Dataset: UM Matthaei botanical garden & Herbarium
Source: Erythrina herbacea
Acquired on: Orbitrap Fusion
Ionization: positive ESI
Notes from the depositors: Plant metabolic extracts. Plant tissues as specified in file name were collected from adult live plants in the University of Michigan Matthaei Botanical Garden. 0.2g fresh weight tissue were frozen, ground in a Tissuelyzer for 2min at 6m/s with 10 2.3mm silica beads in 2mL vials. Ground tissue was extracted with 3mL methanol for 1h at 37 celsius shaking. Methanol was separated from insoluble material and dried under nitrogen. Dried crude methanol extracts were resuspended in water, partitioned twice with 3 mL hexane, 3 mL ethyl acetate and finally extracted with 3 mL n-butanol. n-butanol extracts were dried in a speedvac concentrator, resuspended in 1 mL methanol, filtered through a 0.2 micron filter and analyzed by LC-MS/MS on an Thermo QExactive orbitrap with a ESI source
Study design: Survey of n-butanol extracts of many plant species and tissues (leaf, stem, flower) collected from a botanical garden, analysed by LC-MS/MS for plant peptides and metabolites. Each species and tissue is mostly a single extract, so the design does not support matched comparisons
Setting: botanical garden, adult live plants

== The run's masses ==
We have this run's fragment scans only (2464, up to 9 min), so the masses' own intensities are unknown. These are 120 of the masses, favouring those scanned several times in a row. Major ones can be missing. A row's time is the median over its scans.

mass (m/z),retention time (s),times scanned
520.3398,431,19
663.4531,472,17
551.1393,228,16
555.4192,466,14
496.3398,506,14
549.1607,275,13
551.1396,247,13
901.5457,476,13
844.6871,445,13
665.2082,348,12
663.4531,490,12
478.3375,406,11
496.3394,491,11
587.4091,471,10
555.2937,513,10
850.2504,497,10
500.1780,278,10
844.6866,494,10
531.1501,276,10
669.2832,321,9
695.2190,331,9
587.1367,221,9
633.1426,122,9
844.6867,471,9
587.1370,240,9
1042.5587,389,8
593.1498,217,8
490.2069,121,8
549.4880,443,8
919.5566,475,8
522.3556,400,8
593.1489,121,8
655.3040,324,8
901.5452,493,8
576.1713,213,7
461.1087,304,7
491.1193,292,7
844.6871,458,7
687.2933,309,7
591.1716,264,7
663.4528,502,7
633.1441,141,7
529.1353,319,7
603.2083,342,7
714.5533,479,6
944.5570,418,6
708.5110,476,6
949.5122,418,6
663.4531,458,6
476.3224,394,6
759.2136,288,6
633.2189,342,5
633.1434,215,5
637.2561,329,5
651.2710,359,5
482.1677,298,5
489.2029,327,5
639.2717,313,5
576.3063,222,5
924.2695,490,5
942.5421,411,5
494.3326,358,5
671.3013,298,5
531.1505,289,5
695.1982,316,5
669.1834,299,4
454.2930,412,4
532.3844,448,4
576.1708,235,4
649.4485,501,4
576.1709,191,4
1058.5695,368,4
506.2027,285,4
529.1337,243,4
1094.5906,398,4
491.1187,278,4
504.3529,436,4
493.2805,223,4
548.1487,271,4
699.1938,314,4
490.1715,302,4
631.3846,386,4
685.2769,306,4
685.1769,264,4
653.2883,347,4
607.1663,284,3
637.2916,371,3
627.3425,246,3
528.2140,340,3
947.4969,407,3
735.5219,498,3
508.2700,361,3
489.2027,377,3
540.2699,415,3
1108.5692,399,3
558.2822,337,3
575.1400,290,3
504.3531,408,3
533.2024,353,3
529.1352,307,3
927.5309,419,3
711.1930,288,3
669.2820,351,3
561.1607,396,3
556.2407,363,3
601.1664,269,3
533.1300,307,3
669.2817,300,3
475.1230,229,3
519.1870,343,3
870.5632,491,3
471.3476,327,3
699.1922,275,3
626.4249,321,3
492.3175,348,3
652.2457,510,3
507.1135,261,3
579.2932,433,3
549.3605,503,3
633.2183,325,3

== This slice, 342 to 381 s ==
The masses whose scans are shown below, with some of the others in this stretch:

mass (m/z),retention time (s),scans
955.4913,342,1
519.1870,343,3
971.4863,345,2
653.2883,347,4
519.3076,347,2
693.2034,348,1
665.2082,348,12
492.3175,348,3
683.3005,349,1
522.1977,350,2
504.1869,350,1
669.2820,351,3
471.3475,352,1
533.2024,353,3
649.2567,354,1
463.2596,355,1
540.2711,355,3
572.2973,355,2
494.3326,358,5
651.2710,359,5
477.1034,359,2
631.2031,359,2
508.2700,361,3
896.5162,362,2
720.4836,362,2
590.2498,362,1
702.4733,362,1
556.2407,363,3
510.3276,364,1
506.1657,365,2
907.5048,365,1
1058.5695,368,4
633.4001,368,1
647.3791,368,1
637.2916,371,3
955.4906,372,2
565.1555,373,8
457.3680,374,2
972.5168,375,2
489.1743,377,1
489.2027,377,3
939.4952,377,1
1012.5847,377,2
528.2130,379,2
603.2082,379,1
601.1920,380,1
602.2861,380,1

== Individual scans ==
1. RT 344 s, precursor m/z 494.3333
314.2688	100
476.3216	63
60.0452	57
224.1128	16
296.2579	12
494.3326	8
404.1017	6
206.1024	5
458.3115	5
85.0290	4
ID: Likely formula C24H47NO9 ([M+H]+, ion C24H48NO9+).
Peak formulas, by exact mass:
- 494.3326 C24H48NO9+ (precursor)
- 476.3216 C24H46NO8+ loss of H2O
- 458.3115 C24H44NO7+ loss of 2 H2O
- 314.2688 C18H36NO3+
- 296.2579 C18H34NO2+
- 224.1128 C8H18NO6+
- 206.1024 C8H16NO5+
- 85.0290 C4H5O2+
- 60.0452 C2H6NO+

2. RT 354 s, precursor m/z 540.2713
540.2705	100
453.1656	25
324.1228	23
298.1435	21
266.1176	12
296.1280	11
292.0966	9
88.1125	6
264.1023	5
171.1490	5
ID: By mass alone: 171.1490 C9H19N2O+, 88.1125 C5H14N+.

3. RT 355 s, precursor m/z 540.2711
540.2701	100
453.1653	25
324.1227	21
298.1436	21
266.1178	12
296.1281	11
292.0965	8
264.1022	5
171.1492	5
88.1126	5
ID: Candidate ion formulas, none certain: C29H38N3O7+, score 0.12. By mass alone: 171.1492 C9H19N2O+, 88.1126 C5H14N+.

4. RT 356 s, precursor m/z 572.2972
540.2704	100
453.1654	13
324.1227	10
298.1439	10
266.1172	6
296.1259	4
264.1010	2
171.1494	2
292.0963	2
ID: Ion formula probably C26H48NNaO9P+. Another ion of the same compound would help confirm this.
Peak formulas, by exact mass:
- 540.2704 C25H44NNaO8P+ loss of CH4O
- 298.1439 C18H20NO3+
- 266.1172 C17H16NO2+

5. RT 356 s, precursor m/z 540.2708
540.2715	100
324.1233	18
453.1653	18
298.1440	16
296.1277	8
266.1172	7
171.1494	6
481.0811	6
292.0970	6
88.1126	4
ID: By mass alone: 171.1494 C9H19N2O+, 88.1126 C5H14N+.

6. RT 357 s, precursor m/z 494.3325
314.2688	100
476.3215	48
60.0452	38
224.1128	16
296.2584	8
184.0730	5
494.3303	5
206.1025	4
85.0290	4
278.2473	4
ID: Likely formula C24H47NO9 ([M+H]+, ion C24H48NO9+).
Peak formulas, by exact mass:
- 494.3303 C24H48NO9+ (precursor)
- 476.3215 C24H46NO8+ loss of H2O
- 314.2688 C18H36NO3+
- 296.2584 C18H34NO2+
- 224.1128 C8H18NO6+
- 206.1025 C8H16NO5+
- 60.0452 C2H6NO+

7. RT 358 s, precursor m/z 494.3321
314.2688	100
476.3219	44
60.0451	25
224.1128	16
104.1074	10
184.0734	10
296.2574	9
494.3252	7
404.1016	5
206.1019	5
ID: Likely formula C24H47NO9 ([M+H]+, ion C24H48NO9+).
Peak formulas, by exact mass:
- 476.3219 C24H46NO8+ loss of H2O
- 314.2688 C18H36NO3+
- 224.1128 C8H18NO6+
- 206.1019 C8H16NO5+
- 104.1074 C5H14NO+
- 60.0451 C2H6NO+

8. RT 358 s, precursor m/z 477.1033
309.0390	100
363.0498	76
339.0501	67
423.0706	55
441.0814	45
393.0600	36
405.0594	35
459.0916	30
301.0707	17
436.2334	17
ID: Likely formula C22H20O12 ([M+H]+, ion C22H21O12+). Class: Anthracenes.
Peak formulas, by exact mass:
- 459.0916 C22H19O11+ loss of H2O
- 441.0814 C22H17O10+ loss of 2 H2O
- 423.0706 C22H15O9+ loss of 3 H2O
- 393.0600 C21H13O8+
- 363.0498 C20H11O7+
- 339.0501 C18H11O7+
- 309.0390 C17H9O6+
- 301.0707 C16H13O6+

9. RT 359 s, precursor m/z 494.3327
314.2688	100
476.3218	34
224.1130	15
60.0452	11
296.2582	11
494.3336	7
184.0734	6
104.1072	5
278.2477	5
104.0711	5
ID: Likely formula C24H47NO9 ([M+H]+, ion C24H48NO9+).
Peak formulas, by exact mass:
- 494.3336 C24H48NO9+ (precursor)
- 476.3218 C24H46NO8+ loss of H2O
- 314.2688 C18H36NO3+
- 296.2582 C18H34NO2+
- 224.1130 C8H18NO6+
- 104.1072 C5H14NO+
- 104.0711 C4H10NO2+
- 60.0452 C2H6NO+

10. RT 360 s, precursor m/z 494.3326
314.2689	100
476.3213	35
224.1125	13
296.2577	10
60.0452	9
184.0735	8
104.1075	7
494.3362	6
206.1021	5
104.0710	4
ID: Likely formula C24H47NO9 ([M+H]+, ion C24H48NO9+).
Peak formulas, by exact mass:
- 494.3362 C24H48NO9+ (precursor)
- 476.3213 C24H46NO8+ loss of H2O
- 314.2689 C18H36NO3+
- 296.2577 C18H34NO2+
- 224.1125 C8H18NO6+
- 206.1021 C8H16NO5+
- 104.1075 C5H14NO+
- 104.0710 C4H10NO2+
- 60.0452 C2H6NO+

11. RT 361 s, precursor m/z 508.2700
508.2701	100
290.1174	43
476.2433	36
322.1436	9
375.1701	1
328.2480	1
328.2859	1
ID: Candidate ion formulas, none certain: C30H38NO6+, score 0.12.

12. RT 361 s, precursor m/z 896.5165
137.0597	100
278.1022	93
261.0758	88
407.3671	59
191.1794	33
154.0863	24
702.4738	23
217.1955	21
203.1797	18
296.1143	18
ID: By mass alone: 154.0863 C8H12NO2+.

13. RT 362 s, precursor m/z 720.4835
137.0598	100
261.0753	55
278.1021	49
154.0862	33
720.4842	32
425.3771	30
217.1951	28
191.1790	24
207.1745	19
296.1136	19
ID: Ion formula probably C44H66NO7+.
Peak formulas, by exact mass:
- 720.4842 C44H66NO7+ (precursor)
- 425.3771 C30H49O+
- 296.1136 C14H18NO6+
- 278.1021 C14H16NO5+
- 261.0753 C14H13O5+
- 217.1951 C16H25+
- 207.1745 C14H23O+
- 191.1790 C14H23+
- 154.0862 C8H12NO2+
- 137.0598 C8H9O2+

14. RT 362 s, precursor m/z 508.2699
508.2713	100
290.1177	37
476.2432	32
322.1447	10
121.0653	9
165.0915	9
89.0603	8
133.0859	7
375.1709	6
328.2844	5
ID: Candidate ion formulas, none certain: C25H43NNaO6S+, score 0.10. By mass alone: 165.0915 C10H13O2+, 133.0859 C6H13O3+, 121.0653 C8H9O+. Possible markers: 133.0859 (polyethylene glycol unit).

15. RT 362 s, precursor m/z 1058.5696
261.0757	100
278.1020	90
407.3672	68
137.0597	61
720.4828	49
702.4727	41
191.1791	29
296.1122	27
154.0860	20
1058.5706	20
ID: By mass alone: 154.0860 C8H12NO2+.

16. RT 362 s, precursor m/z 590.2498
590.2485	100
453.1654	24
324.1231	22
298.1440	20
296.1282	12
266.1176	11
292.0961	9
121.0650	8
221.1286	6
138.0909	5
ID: By mass alone: 121.0650 C8H9O+.

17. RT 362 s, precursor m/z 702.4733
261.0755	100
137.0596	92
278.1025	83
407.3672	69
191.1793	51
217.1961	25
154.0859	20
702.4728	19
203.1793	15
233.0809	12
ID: Ion formula probably C44H64NO6+. Another ion of the same compound would help confirm this.
Peak formulas, by exact mass:
- 702.4728 C44H64NO6+ (precursor)
- 407.3672 C30H47+
- 278.1025 C14H16NO5+
- 261.0755 C14H13O5+
- 233.0809 C13H13O4+
- 217.1961 C16H25+
- 203.1793 C15H23+
- 191.1793 C14H23+
- 154.0859 C8H12NO2+
- 137.0596 C8H9O2+

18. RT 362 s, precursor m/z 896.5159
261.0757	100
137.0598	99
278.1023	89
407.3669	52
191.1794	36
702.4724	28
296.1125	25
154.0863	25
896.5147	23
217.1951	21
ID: By mass alone: 154.0863 C8H12NO2+, 137.0598 C8H9O2+.

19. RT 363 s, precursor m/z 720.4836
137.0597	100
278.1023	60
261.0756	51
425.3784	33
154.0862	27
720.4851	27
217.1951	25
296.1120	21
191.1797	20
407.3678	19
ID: Ion formula probably C44H66NO7+.
Peak formulas, by exact mass:
- 720.4851 C44H66NO7+ (precursor)
- 425.3784 C30H49O+
- 407.3678 C30H47+
- 278.1023 C14H16NO5+
- 261.0756 C14H13O5+
- 217.1951 C16H25+
- 191.1797 C14H23+
- 154.0862 C8H12NO2+
- 137.0597 C8H9O2+

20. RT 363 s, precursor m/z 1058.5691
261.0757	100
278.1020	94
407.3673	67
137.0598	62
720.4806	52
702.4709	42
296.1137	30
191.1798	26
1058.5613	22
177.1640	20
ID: By mass alone: 137.0598 C8H9O2+.

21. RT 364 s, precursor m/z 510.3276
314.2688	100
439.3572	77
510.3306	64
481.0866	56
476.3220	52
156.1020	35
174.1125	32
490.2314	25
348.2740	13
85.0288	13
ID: By mass alone: 174.1125 C8H16NO3+, 156.1020 C8H14NO2+, 85.0288 C4H5O2+.

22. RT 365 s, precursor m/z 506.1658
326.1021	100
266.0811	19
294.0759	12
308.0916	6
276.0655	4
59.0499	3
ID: Likely formula C24H27NO11 ([M+H]+, ion C24H28NO11+).
Peak formulas, by exact mass:
- 326.1021 C18H16NO5+
- 308.0916 C18H14NO4+
- 294.0759 C17H12NO4+
- 266.0811 C16H12NO3+

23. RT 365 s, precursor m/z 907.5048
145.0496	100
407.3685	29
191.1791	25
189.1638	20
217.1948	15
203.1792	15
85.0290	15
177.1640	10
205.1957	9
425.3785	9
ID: Ion formula probably C48H75O16+. Another ion of the same compound would help confirm this.
Peak formulas, by exact mass:
- 425.3785 C30H49O+
- 407.3685 C30H47+
- 217.1948 C16H25+
- 205.1957 C15H25+
- 203.1792 C15H23+
- 191.1791 C14H23+
- 189.1638 C14H21+
- 177.1640 C13H21+
- 145.0496 C6H9O4+
- 85.0290 C4H5O2+

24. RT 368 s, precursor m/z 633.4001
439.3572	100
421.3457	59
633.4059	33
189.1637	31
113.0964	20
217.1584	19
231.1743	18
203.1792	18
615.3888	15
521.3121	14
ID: Composition C36H57O9+; not identified further.
Peak formulas, by exact mass:
- 633.4059 C36H57O9+ (precursor)
- 615.3888 C36H55O8+ loss of H2O
- 521.3121 C29H45O8+
- 439.3572 C30H47O2+
- 421.3457 C30H45O+
- 231.1743 C16H23O+
- 217.1584 C15H21O+
- 203.1792 C15H23+
- 189.1637 C14H21+
- 113.0964 C7H13O+

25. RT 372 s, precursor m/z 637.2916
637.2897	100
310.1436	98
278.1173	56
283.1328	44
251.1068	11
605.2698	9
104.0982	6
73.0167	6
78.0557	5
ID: Candidate ion formulas, none certain: C26H45N4O14+, score 0.18.

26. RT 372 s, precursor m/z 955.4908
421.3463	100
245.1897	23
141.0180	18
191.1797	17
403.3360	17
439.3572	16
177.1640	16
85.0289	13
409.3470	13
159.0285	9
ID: Ion formula probably C48H75O19+. Another ion of the same compound would help confirm this.
Peak formulas, by exact mass:
- 439.3572 C30H47O2+
- 421.3463 C30H45O+
- 409.3470 C29H45O+
- 403.3360 C30H43+
- 245.1897 C17H25O+
- 191.1797 C14H23+
- 177.1640 C13H21+
- 159.0285 C6H7O5+
- 141.0180 C6H5O4+
- 85.0289 C4H5O2+

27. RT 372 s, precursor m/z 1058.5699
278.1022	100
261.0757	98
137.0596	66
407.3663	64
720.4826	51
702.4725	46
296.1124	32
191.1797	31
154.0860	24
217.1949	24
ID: By mass alone: 154.0860 C8H12NO2+.

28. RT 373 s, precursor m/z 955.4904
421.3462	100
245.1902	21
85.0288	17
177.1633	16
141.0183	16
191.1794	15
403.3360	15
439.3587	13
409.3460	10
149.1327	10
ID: Ion formula probably C48H75O19+. Another ion of the same compound would help confirm this.
Peak formulas, by exact mass:
- 439.3587 C30H47O2+
- 421.3462 C30H45O+
- 409.3460 C29H45O+
- 403.3360 C30H43+
- 245.1902 C17H25O+
- 191.1794 C14H23+
- 177.1633 C13H21+
- 149.1327 C11H17+
- 141.0183 C6H5O4+
- 85.0288 C4H5O2+

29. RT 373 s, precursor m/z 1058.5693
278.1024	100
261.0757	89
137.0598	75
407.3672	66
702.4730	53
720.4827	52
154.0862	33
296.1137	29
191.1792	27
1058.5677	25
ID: By mass alone: 154.0862 C8H12NO2+, 137.0598 C8H9O2+.

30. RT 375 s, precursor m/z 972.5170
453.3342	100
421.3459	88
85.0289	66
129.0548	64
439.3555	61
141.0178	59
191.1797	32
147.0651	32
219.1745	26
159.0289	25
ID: Likely formula C48H74O19 ([M+NH4]+, ion C48H78NO19+).
Peak formulas, by exact mass:
- 421.3459 C30H45O+
- 219.1745 C15H23O+
- 191.1797 C14H23+
- 159.0289 C6H7O5+
- 147.0651 C6H11O4+
- 141.0178 C6H5O4+
- 129.0548 C6H9O3+
- 85.0289 C4H5O2+

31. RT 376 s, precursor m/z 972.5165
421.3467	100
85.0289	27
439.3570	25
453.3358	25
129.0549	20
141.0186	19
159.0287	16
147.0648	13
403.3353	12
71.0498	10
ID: Likely formula C48H74O19 ([M+NH4]+, ion C48H78NO19+).
Peak formulas, by exact mass:
- 453.3358 C30H45O3+
- 439.3570 C30H47O2+
- 421.3467 C30H45O+
- 403.3353 C30H43+
- 159.0287 C6H7O5+
- 147.0648 C6H11O4+
- 141.0186 C6H5O4+
- 129.0549 C6H9O3+
- 85.0289 C4H5O2+
- 71.0498 C4H7O+

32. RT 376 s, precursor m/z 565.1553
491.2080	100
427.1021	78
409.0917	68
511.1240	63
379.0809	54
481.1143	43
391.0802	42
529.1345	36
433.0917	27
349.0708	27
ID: Composition C26H29O14+; not identified further.

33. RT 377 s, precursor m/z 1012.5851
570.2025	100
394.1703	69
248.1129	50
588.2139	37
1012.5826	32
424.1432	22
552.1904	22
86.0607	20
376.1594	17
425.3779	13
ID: Not annotated.

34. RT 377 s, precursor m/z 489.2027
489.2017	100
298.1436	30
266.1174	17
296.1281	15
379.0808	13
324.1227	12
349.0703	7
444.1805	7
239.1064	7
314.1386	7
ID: Candidate ion formulas, none certain: C28H29N2O6+, score 0.15.

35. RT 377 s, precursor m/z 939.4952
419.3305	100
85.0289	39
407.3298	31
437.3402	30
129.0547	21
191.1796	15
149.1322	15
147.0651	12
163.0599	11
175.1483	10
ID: Ion formula probably C48H75O18+.
Peak formulas, by exact mass:
- 419.3305 C30H43O+
- 191.1796 C14H23+
- 175.1483 C13H19+
- 163.0599 C6H11O5+
- 149.1322 C11H17+
- 147.0651 C6H11O4+
- 129.0547 C6H9O3+
- 85.0289 C4H5O2+

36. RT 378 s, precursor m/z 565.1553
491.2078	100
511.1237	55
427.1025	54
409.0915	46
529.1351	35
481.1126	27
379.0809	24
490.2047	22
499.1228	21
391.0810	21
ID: Composition C26H29O14+; not identified further.

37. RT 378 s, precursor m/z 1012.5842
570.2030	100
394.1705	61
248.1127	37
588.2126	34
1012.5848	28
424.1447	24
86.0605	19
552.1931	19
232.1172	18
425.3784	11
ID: By mass alone: 86.0605 C4H8NO+.

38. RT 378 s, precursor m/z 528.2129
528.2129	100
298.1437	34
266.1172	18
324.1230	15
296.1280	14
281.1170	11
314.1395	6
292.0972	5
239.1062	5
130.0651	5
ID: Ion formula probably C30H30N3O6+.
Peak formulas, by exact mass:
- 528.2129 C30H30N3O6+ (precursor)
- 324.1230 C19H18NO4+
- 314.1395 C18H20NO4+
- 298.1437 C18H20NO3+
- 296.1280 C18H18NO3+
- 292.0972 C18H14NO3+
- 281.1170 C18H17O3+
- 266.1172 C17H16NO2+
- 239.1062 C16H15O2+
- 130.0651 C9H8N+

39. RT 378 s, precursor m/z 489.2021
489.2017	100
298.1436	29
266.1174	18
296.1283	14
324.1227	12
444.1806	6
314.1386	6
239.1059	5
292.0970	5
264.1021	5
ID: Candidate ion formulas, none certain: C28H29N2O6+, score 0.69; C20H33N4O8S+, score 0.25. The first would be C28H28N2O6 as [M+H]+. Assuming C28H29N2O6+: fragments: 444.1806 C27H26NO5+, 324.1227 C19H18NO4+, 314.1386 C18H20NO4+, 298.1436 C18H20NO3+, 296.1283 C18H18NO3+, 292.0970 C18H14NO3+, 266.1174 C17H16NO2+, 264.1021 C17H14NO2+, 239.1059 C16H15O2+. Precursor loses CH3NO to 444.1806.

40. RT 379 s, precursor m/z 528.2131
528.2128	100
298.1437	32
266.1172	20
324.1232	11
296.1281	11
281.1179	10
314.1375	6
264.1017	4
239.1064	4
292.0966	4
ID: Ion formula probably C30H30N3O6+.
Peak formulas, by exact mass:
- 528.2128 C30H30N3O6+ (precursor)
- 324.1232 C19H18NO4+
- 298.1437 C18H20NO3+
- 296.1281 C18H18NO3+
- 292.0966 C18H14NO3+
- 281.1179 C18H17O3+
- 266.1172 C17H16NO2+
- 264.1017 C17H14NO2+
- 239.1064 C16H15O2+

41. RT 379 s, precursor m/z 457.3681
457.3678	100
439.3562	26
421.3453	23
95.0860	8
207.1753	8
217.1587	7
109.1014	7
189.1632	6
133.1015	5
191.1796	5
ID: Likely formula C30H48O3 ([M+H]+, ion C30H49O3+).
Peak formulas, by exact mass:
- 457.3678 C30H49O3+ (precursor)
- 439.3562 C30H47O2+ loss of H2O
- 217.1587 C15H21O+
- 207.1753 C14H23O+
- 191.1796 C14H23+
- 189.1632 C14H21+
- 133.1015 C10H13+
- 109.1014 C8H13+
- 95.0860 C7H11+

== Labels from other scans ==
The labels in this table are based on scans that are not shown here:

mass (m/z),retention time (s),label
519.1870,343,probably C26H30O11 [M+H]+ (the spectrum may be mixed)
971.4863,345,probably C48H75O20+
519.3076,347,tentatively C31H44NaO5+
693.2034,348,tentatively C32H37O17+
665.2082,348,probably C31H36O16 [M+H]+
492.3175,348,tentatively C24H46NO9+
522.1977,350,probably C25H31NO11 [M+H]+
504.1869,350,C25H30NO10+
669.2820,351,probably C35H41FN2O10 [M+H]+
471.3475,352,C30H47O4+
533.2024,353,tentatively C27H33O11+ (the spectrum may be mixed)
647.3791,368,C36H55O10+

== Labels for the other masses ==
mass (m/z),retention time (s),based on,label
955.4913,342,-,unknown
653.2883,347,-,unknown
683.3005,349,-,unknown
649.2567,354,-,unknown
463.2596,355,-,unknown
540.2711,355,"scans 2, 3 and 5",unknown
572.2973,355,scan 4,tentatively C26H48NNaO9P+
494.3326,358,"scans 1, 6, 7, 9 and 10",probably C24H47NO9 [M+H]+
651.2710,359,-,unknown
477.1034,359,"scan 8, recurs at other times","probably C22H20O12 [M+H]+ (perhaps background, or a peak's tail)"
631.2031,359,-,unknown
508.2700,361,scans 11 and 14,unknown
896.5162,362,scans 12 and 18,unknown
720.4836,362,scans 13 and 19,tentatively C44H66NO7+
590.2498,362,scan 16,unknown
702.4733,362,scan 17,tentatively C44H64NO6+
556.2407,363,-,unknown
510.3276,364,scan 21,unknown
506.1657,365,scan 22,probably C24H27NO11 [M+H]+
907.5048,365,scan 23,tentatively C48H75O16+
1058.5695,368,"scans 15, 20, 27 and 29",unknown
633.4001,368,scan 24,C36H57O9+
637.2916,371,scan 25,unknown
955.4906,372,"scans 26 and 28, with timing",probably [M+H]+ of the molecule that gives 972.5168 (C48H74O19)
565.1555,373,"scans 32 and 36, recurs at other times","probably C26H29O14+ (perhaps background, or a peak's tail)"
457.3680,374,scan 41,probably C30H48O3 [M+H]+
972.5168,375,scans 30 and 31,probably C48H74O19 [M+NH4]+
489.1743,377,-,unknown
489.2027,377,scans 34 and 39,unknown
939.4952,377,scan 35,tentatively C48H75O18+
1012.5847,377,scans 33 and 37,unknown
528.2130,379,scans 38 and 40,tentatively C30H30N3O6+
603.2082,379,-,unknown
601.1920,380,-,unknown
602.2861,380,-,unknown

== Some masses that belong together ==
- At 375 s, 2 masses probably come from one molecule, C48H74O19: 972.5168 [M+NH4]+ and 955.4906 [M+H]+.